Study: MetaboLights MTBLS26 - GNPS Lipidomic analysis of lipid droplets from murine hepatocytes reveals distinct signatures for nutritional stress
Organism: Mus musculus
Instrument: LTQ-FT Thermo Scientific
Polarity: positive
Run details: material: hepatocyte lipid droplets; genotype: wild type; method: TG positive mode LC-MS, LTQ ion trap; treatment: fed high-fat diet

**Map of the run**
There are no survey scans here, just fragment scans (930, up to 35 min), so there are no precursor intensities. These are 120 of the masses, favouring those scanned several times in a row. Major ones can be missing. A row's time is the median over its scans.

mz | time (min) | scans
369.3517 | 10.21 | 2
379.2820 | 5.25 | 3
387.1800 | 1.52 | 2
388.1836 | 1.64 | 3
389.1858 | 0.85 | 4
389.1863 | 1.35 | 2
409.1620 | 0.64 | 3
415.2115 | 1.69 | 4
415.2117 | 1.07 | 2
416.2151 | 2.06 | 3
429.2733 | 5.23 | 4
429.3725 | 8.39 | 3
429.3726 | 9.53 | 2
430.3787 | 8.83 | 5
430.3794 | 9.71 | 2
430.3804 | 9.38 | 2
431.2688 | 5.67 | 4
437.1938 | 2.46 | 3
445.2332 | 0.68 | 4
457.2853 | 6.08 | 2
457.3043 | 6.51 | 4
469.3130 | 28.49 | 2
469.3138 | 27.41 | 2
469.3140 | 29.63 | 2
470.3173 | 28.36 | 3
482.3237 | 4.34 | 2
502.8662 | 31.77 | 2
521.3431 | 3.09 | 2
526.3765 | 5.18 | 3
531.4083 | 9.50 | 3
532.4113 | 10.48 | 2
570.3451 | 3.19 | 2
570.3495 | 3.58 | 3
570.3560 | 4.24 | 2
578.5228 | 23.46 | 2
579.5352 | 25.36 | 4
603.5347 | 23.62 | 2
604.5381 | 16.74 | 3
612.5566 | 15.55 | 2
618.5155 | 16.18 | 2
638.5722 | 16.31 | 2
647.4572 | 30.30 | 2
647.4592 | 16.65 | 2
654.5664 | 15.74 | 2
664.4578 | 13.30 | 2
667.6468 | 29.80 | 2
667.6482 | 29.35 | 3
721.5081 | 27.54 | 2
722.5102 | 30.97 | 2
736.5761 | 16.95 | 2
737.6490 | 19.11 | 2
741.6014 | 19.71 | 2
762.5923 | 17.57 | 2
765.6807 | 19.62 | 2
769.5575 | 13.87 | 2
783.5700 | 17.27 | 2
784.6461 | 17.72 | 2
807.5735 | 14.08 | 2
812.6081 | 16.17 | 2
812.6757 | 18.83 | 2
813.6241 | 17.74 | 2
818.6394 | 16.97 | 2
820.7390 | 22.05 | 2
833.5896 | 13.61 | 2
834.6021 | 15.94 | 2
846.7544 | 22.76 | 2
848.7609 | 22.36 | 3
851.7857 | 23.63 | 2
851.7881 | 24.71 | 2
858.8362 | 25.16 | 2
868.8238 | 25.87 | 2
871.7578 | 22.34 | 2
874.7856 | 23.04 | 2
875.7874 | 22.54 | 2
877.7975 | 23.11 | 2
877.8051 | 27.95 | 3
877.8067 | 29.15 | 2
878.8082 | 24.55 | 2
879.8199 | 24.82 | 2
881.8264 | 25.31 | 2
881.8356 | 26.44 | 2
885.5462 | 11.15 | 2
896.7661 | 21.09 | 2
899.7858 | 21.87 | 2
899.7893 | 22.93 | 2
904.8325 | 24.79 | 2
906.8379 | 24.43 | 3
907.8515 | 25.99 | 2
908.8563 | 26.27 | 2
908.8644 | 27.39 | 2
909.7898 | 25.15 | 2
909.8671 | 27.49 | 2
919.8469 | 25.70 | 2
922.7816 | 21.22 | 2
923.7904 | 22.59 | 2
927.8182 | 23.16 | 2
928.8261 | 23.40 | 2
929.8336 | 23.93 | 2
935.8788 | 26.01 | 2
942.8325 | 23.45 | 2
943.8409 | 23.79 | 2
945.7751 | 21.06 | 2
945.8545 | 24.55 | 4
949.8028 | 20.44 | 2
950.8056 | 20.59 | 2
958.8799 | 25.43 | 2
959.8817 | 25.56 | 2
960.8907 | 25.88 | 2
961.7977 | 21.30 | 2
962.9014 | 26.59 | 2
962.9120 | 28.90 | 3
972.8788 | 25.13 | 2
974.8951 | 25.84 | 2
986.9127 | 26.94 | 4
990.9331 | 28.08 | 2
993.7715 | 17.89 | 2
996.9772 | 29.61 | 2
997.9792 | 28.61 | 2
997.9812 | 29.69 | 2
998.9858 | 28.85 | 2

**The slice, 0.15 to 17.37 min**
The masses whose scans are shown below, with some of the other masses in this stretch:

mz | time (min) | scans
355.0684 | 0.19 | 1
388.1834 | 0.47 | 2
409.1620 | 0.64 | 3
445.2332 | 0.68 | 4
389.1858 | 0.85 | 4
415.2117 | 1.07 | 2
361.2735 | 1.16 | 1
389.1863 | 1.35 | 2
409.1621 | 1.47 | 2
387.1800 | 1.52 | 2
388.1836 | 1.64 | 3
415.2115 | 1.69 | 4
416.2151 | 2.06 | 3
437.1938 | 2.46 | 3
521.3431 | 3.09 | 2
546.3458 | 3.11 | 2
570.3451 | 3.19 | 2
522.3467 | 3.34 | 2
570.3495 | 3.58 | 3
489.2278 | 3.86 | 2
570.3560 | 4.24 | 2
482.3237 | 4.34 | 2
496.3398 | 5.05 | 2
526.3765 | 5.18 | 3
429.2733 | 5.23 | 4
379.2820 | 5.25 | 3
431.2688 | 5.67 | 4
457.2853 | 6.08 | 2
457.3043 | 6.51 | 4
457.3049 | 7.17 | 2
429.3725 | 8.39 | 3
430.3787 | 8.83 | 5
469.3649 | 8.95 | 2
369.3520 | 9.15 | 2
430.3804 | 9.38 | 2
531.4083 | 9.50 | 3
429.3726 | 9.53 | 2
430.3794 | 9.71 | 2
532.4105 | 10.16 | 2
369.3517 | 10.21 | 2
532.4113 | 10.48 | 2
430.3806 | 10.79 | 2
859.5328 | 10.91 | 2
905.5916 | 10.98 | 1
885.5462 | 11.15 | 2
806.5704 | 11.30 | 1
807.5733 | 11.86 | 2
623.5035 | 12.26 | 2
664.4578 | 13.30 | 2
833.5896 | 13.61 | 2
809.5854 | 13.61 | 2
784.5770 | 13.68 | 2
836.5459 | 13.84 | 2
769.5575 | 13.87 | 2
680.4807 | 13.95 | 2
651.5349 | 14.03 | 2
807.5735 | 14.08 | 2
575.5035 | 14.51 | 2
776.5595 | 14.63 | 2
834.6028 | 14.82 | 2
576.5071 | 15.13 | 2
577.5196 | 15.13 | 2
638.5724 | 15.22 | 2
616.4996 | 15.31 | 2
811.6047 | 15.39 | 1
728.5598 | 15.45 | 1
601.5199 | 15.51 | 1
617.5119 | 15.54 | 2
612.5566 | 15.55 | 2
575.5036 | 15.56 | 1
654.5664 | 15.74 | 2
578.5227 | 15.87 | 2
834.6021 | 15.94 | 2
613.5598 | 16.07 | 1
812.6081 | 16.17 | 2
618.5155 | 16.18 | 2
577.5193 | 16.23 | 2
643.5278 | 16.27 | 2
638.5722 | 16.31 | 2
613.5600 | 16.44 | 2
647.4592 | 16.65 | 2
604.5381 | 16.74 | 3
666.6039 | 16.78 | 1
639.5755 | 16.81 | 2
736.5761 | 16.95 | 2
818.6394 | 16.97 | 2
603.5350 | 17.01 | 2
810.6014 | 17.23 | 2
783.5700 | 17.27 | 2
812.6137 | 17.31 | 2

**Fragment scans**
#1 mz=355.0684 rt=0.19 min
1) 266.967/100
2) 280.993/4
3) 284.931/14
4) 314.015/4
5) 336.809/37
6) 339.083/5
Reads as inorganic or metal-containing ion. Estimated probability 0.65.

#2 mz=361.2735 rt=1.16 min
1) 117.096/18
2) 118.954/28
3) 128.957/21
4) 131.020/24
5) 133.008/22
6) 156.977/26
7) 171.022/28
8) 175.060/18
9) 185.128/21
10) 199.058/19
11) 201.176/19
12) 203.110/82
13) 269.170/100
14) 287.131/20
Tentative composition C23H37O3+. A better scan would help confirm this. Some main peaks are unassigned, so the spectrum may be mixed.

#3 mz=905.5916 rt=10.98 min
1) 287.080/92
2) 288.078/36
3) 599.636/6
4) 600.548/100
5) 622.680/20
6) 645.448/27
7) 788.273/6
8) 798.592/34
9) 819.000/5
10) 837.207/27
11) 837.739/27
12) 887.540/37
Tentative composition C47H87NO13P+. What was isolated is the M+1 isotope of that ion. Estimated probability 0.67.

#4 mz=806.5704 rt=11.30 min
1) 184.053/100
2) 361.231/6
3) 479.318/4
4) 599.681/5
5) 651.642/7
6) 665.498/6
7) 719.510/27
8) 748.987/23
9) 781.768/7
C46H81NO8P+; most likely C46H80NO8P as [M+H]+. No structure assigned. A better scan would help confirm this. Estimated probability 0.79.

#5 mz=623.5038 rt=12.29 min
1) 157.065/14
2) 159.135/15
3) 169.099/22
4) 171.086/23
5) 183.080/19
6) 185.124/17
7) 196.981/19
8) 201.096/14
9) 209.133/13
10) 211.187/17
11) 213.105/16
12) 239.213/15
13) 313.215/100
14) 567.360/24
Tentative composition C41H67O4+. A better scan would help confirm this. Some main peaks are unassigned, so the spectrum may be mixed.

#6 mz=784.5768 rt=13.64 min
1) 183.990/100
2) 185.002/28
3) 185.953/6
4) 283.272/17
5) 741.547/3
A weak lead: PC 36:4, C44H80NO8P, [M+H]+. What was isolated is the M+2 isotope of that ion. Estimated probability 0.60.

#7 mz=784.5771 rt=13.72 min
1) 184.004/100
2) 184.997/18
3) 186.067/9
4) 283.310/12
A weak lead: PC 36:4, C44H80NO8P, [M+H]+. What was isolated is the M+2 isotope of that ion. Estimated probability 0.59.

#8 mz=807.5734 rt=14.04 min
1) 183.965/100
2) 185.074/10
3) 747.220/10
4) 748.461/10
A weak lead: PC 38:6, C46H80NO8P, [M+H]+. What was isolated is the M+1 isotope of that ion. Estimated probability 0.54.

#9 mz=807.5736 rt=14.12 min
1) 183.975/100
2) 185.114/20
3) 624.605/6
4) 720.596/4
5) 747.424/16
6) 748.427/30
Tentative composition C46H81NO8P+. What was isolated is the M+1 isotope of that ion.

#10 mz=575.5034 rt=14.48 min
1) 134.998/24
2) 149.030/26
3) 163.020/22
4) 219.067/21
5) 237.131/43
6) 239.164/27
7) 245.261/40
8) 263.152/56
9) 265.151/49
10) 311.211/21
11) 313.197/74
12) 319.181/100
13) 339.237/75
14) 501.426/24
Tentative composition C37H67O4+. Some main peaks are unassigned, so the spectrum may be mixed.

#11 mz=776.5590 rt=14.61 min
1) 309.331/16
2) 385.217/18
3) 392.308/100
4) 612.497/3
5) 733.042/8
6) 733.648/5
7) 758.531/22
Tentative composition C45H79NO7P+. A better scan would help confirm this. Estimated probability 0.73.

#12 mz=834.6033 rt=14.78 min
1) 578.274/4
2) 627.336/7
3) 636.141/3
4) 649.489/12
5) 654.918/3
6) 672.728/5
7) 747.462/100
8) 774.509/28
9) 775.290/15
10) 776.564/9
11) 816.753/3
Tentative composition C46H86NNaO8P+. Another ion of the same compound would help confirm this. Some main peaks are unassigned, so the spectrum may be mixed.

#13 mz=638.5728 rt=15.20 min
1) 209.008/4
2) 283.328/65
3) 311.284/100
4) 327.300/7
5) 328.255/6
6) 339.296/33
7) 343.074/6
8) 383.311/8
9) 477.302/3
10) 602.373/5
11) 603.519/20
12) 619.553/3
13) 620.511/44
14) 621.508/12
Tentative composition C39H76NO5+. Some main peaks are unassigned, so the spectrum may be mixed.

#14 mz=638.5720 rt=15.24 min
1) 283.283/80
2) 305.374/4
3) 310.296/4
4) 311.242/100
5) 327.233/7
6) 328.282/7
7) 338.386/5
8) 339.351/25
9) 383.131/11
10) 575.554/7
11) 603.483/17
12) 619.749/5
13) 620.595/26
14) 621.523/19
Tentative composition C39H76NO5+. A better scan would help confirm this. Some main peaks are unassigned, so the spectrum may be mixed.

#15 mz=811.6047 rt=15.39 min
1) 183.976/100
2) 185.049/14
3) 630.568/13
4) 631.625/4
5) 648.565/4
Tentative composition C46H85NO8P+. What was isolated is the M+1 isotope of that ion. Estimated probability 0.64.

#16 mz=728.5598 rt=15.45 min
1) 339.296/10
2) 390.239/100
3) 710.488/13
Likely the lipid PE O-36:3 (C41H78NO7P, [M+H]+). Estimated probability 0.72.
Peak assignments:
  390.239 C19H37NO5P+

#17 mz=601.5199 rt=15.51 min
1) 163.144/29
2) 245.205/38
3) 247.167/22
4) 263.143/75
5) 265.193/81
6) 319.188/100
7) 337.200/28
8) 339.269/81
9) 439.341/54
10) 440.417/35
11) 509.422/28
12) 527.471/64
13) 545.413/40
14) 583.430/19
Tentative composition C39H69O4+.

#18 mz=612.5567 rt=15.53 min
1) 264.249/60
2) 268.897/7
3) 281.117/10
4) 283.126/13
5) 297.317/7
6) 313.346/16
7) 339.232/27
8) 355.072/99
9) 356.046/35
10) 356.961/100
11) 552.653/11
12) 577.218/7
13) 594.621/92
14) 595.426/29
Tentative composition C37H74NO5+. A better scan would help confirm this. Some main peaks are unassigned, so the spectrum may be mixed.

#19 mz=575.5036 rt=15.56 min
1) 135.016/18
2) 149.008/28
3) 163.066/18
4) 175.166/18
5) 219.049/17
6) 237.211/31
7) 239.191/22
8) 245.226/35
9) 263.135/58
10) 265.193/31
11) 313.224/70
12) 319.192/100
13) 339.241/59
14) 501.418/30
Tentative composition C37H67O4+. Some main peaks are unassigned, so the spectrum may be mixed.

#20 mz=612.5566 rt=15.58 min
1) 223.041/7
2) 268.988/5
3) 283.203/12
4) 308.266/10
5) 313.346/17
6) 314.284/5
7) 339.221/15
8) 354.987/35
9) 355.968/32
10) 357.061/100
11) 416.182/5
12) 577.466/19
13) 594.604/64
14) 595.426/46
Tentative composition C37H74NO5+. A better scan would help confirm this. Some main peaks are unassigned, so the spectrum may be mixed.

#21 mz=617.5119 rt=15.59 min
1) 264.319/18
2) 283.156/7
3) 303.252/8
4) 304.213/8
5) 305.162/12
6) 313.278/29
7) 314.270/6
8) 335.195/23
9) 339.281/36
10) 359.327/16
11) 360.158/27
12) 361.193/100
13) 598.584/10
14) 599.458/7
Tentative composition C37H70NaO5+. Another ion of the same compound would help confirm this. Some main peaks are unassigned, so the spectrum may be mixed.

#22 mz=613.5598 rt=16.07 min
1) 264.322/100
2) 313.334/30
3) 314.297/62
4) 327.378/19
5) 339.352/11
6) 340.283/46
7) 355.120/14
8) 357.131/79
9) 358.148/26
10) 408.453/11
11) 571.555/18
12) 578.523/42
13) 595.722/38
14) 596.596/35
Tentative composition C37H74NO5+. What was isolated is the M+1 isotope of that ion.

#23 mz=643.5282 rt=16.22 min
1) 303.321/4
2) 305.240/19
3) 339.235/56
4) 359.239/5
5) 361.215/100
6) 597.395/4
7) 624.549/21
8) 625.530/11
Tentative composition C41H71O5+. Another ion of the same compound would help confirm this. Some main peaks are unassigned, so the spectrum may be mixed.

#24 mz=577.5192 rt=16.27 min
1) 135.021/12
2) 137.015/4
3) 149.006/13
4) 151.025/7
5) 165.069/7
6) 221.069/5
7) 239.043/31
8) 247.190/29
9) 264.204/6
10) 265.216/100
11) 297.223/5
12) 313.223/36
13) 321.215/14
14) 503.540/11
Tentative composition C37H69O4+. Estimated probability 0.57.
Peak assignments:
  247.190 C13H27O4+
  265.216 C17H29O2+
  297.223 C21H29O+

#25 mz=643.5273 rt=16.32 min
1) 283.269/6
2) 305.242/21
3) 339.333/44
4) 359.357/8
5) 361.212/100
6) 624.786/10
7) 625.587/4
Tentative composition C41H71O5+. Another ion of the same compound would help confirm this. Some main peaks are unassigned, so the spectrum may be mixed.

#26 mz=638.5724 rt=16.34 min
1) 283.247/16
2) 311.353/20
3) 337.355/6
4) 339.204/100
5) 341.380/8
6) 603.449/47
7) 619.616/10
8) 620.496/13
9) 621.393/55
Tentative composition C39H76NO5+. A better scan would help confirm this. Some main peaks are unassigned, so the spectrum may be mixed.

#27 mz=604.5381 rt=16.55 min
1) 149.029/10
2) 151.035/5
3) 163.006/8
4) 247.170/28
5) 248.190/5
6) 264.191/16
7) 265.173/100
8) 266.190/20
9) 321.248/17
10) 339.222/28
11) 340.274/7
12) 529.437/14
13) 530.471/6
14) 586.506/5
Tentative composition C39H71O4+. What was isolated is the M+1 isotope of that ion.

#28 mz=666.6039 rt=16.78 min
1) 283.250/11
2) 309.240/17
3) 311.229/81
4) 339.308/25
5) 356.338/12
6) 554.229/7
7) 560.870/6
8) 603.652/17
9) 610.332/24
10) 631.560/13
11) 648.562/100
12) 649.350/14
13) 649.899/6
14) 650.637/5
Tentative composition C41H80NO5+. Some main peaks are unassigned, so the spectrum may be mixed.

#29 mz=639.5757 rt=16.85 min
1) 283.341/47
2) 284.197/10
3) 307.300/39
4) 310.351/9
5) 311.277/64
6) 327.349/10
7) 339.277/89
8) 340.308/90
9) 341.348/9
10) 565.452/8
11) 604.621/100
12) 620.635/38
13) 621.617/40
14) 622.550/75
Tentative composition C39H76NO5+. What was isolated is the M+1 isotope of that ion.

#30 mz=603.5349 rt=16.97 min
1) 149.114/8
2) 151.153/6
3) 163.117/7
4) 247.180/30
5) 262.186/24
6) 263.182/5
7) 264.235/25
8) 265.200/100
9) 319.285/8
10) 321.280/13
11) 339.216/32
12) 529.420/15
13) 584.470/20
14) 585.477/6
Tentative composition C39H71O4+. Some main peaks are unassigned, so the spectrum may be mixed.

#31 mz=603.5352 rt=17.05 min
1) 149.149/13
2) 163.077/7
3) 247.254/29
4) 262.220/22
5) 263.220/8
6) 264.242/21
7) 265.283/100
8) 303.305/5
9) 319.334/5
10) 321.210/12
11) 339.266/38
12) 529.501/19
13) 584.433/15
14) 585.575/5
Tentative composition C39H71O4+. Some main peaks are unassigned, so the spectrum may be mixed.

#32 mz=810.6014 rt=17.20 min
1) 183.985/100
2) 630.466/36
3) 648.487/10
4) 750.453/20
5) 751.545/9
Tentative composition C46H85NO8P+. A better scan would help confirm this. Some main peaks are unassigned, so the spectrum may be mixed.

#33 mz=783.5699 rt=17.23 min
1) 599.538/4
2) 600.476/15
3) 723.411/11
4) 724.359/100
Tentative composition C44H81NO8P+. What was isolated is the M+1 isotope of that ion.

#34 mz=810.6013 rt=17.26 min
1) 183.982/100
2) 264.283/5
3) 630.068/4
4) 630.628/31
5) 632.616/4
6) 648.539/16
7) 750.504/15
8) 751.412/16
Tentative composition C46H85NO8P+. Some main peaks are unassigned, so the spectrum may be mixed.

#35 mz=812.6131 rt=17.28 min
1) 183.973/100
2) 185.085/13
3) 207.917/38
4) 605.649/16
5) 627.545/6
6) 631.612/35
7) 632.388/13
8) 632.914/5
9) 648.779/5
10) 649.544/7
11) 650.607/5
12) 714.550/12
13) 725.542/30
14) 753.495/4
Tentative composition C46H87NO8P+. A better scan would help confirm this. Some main peaks are unassigned, so the spectrum may be mixed.

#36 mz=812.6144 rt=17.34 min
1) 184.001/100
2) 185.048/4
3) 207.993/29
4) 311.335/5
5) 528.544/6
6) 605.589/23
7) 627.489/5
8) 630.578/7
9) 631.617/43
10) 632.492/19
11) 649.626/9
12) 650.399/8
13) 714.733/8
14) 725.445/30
A weak lead: PC 38:3, C46H86NO8P, [M+H]+. A better scan would help confirm this. Estimated probability 0.67.
Peak assignments:
  605.589 C40H77O3+

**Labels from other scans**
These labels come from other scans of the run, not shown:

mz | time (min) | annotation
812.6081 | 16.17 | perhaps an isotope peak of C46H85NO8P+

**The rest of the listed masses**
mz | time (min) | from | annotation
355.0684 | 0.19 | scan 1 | probably an inorganic or metal-containing ion
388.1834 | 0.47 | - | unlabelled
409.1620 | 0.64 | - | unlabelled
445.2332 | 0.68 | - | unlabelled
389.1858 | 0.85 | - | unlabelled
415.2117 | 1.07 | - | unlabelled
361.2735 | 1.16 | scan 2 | tentatively C23H37O3+ (the spectrum may be mixed)
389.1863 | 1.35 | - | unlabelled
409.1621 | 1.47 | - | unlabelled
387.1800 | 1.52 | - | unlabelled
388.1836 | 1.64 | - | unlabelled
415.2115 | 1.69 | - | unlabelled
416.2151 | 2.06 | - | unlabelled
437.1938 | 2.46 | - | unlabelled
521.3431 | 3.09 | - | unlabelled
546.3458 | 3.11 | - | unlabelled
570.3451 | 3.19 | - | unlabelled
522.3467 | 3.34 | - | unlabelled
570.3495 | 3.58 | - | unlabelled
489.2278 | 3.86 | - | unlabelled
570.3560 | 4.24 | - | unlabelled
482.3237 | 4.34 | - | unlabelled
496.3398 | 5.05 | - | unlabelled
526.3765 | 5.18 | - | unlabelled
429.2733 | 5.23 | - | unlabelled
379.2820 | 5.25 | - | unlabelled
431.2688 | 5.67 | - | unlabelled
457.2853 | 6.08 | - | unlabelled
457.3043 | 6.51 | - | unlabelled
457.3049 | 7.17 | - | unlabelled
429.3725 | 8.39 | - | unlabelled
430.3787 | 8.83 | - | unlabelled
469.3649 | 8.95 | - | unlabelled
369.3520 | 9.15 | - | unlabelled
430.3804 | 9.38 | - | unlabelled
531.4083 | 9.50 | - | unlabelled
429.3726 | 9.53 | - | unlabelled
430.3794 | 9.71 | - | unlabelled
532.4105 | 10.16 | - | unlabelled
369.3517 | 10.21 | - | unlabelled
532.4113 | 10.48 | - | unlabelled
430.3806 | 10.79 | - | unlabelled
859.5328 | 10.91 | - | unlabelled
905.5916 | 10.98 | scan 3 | perhaps an isotope peak of C47H87NO13P+
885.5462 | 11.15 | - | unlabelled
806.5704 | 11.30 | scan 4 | probably C46H80NO8P [M+H]+
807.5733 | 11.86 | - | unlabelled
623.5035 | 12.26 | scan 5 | tentatively C41H67O4+ (the spectrum may be mixed)
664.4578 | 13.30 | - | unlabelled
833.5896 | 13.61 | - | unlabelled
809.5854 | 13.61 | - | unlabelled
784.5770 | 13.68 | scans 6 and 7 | perhaps an isotope peak of C44H81NO8P+
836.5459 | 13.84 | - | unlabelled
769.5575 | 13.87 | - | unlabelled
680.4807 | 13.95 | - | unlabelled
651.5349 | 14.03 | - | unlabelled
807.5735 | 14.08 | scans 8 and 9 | perhaps an isotope peak of C46H81NO8P+
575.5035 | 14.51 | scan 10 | tentatively C37H67O4+ (the spectrum may be mixed)
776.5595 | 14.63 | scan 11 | tentatively C45H79NO7P+
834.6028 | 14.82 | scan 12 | tentatively C46H86NNaO8P+ (the spectrum may be mixed)
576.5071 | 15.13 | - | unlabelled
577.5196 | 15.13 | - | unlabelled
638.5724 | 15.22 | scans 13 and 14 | tentatively C39H76NO5+ (the spectrum may be mixed)
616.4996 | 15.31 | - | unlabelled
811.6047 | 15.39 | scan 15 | perhaps an isotope peak of C46H85NO8P+
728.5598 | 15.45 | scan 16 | likely PE O-36:3, C41H78NO7P [M+H]+
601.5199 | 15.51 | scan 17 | tentatively C39H69O4+
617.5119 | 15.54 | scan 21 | tentatively C37H70NaO5+ (the spectrum may be mixed)
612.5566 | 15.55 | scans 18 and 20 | tentatively C37H74NO5+ (the spectrum may be mixed)
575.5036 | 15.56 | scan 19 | tentatively C37H67O4+ (the spectrum may be mixed)
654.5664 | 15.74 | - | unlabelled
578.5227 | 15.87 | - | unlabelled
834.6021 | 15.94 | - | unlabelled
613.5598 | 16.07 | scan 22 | perhaps an isotope peak of C37H74NO5+
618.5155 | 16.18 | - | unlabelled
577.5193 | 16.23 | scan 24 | tentatively C37H69O4+
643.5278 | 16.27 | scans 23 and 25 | tentatively C41H71O5+ (the spectrum may be mixed)
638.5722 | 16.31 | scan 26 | tentatively C39H76NO5+ (the spectrum may be mixed)
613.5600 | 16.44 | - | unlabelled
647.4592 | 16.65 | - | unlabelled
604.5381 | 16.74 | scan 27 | perhaps an isotope peak of C39H71O4+
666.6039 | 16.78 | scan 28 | tentatively C41H80NO5+ (the spectrum may be mixed)
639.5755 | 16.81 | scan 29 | perhaps an isotope peak of C39H76NO5+
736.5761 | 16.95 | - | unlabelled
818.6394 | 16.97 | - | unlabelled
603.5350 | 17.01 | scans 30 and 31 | tentatively C39H71O4+ (the spectrum may be mixed)
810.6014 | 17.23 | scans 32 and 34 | tentatively C46H85NO8P+ (the spectrum may be mixed)
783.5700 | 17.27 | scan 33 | perhaps an isotope peak of C44H81NO8P+
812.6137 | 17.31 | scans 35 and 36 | tentatively PC 38:3, C46H86NO8P [M+H]+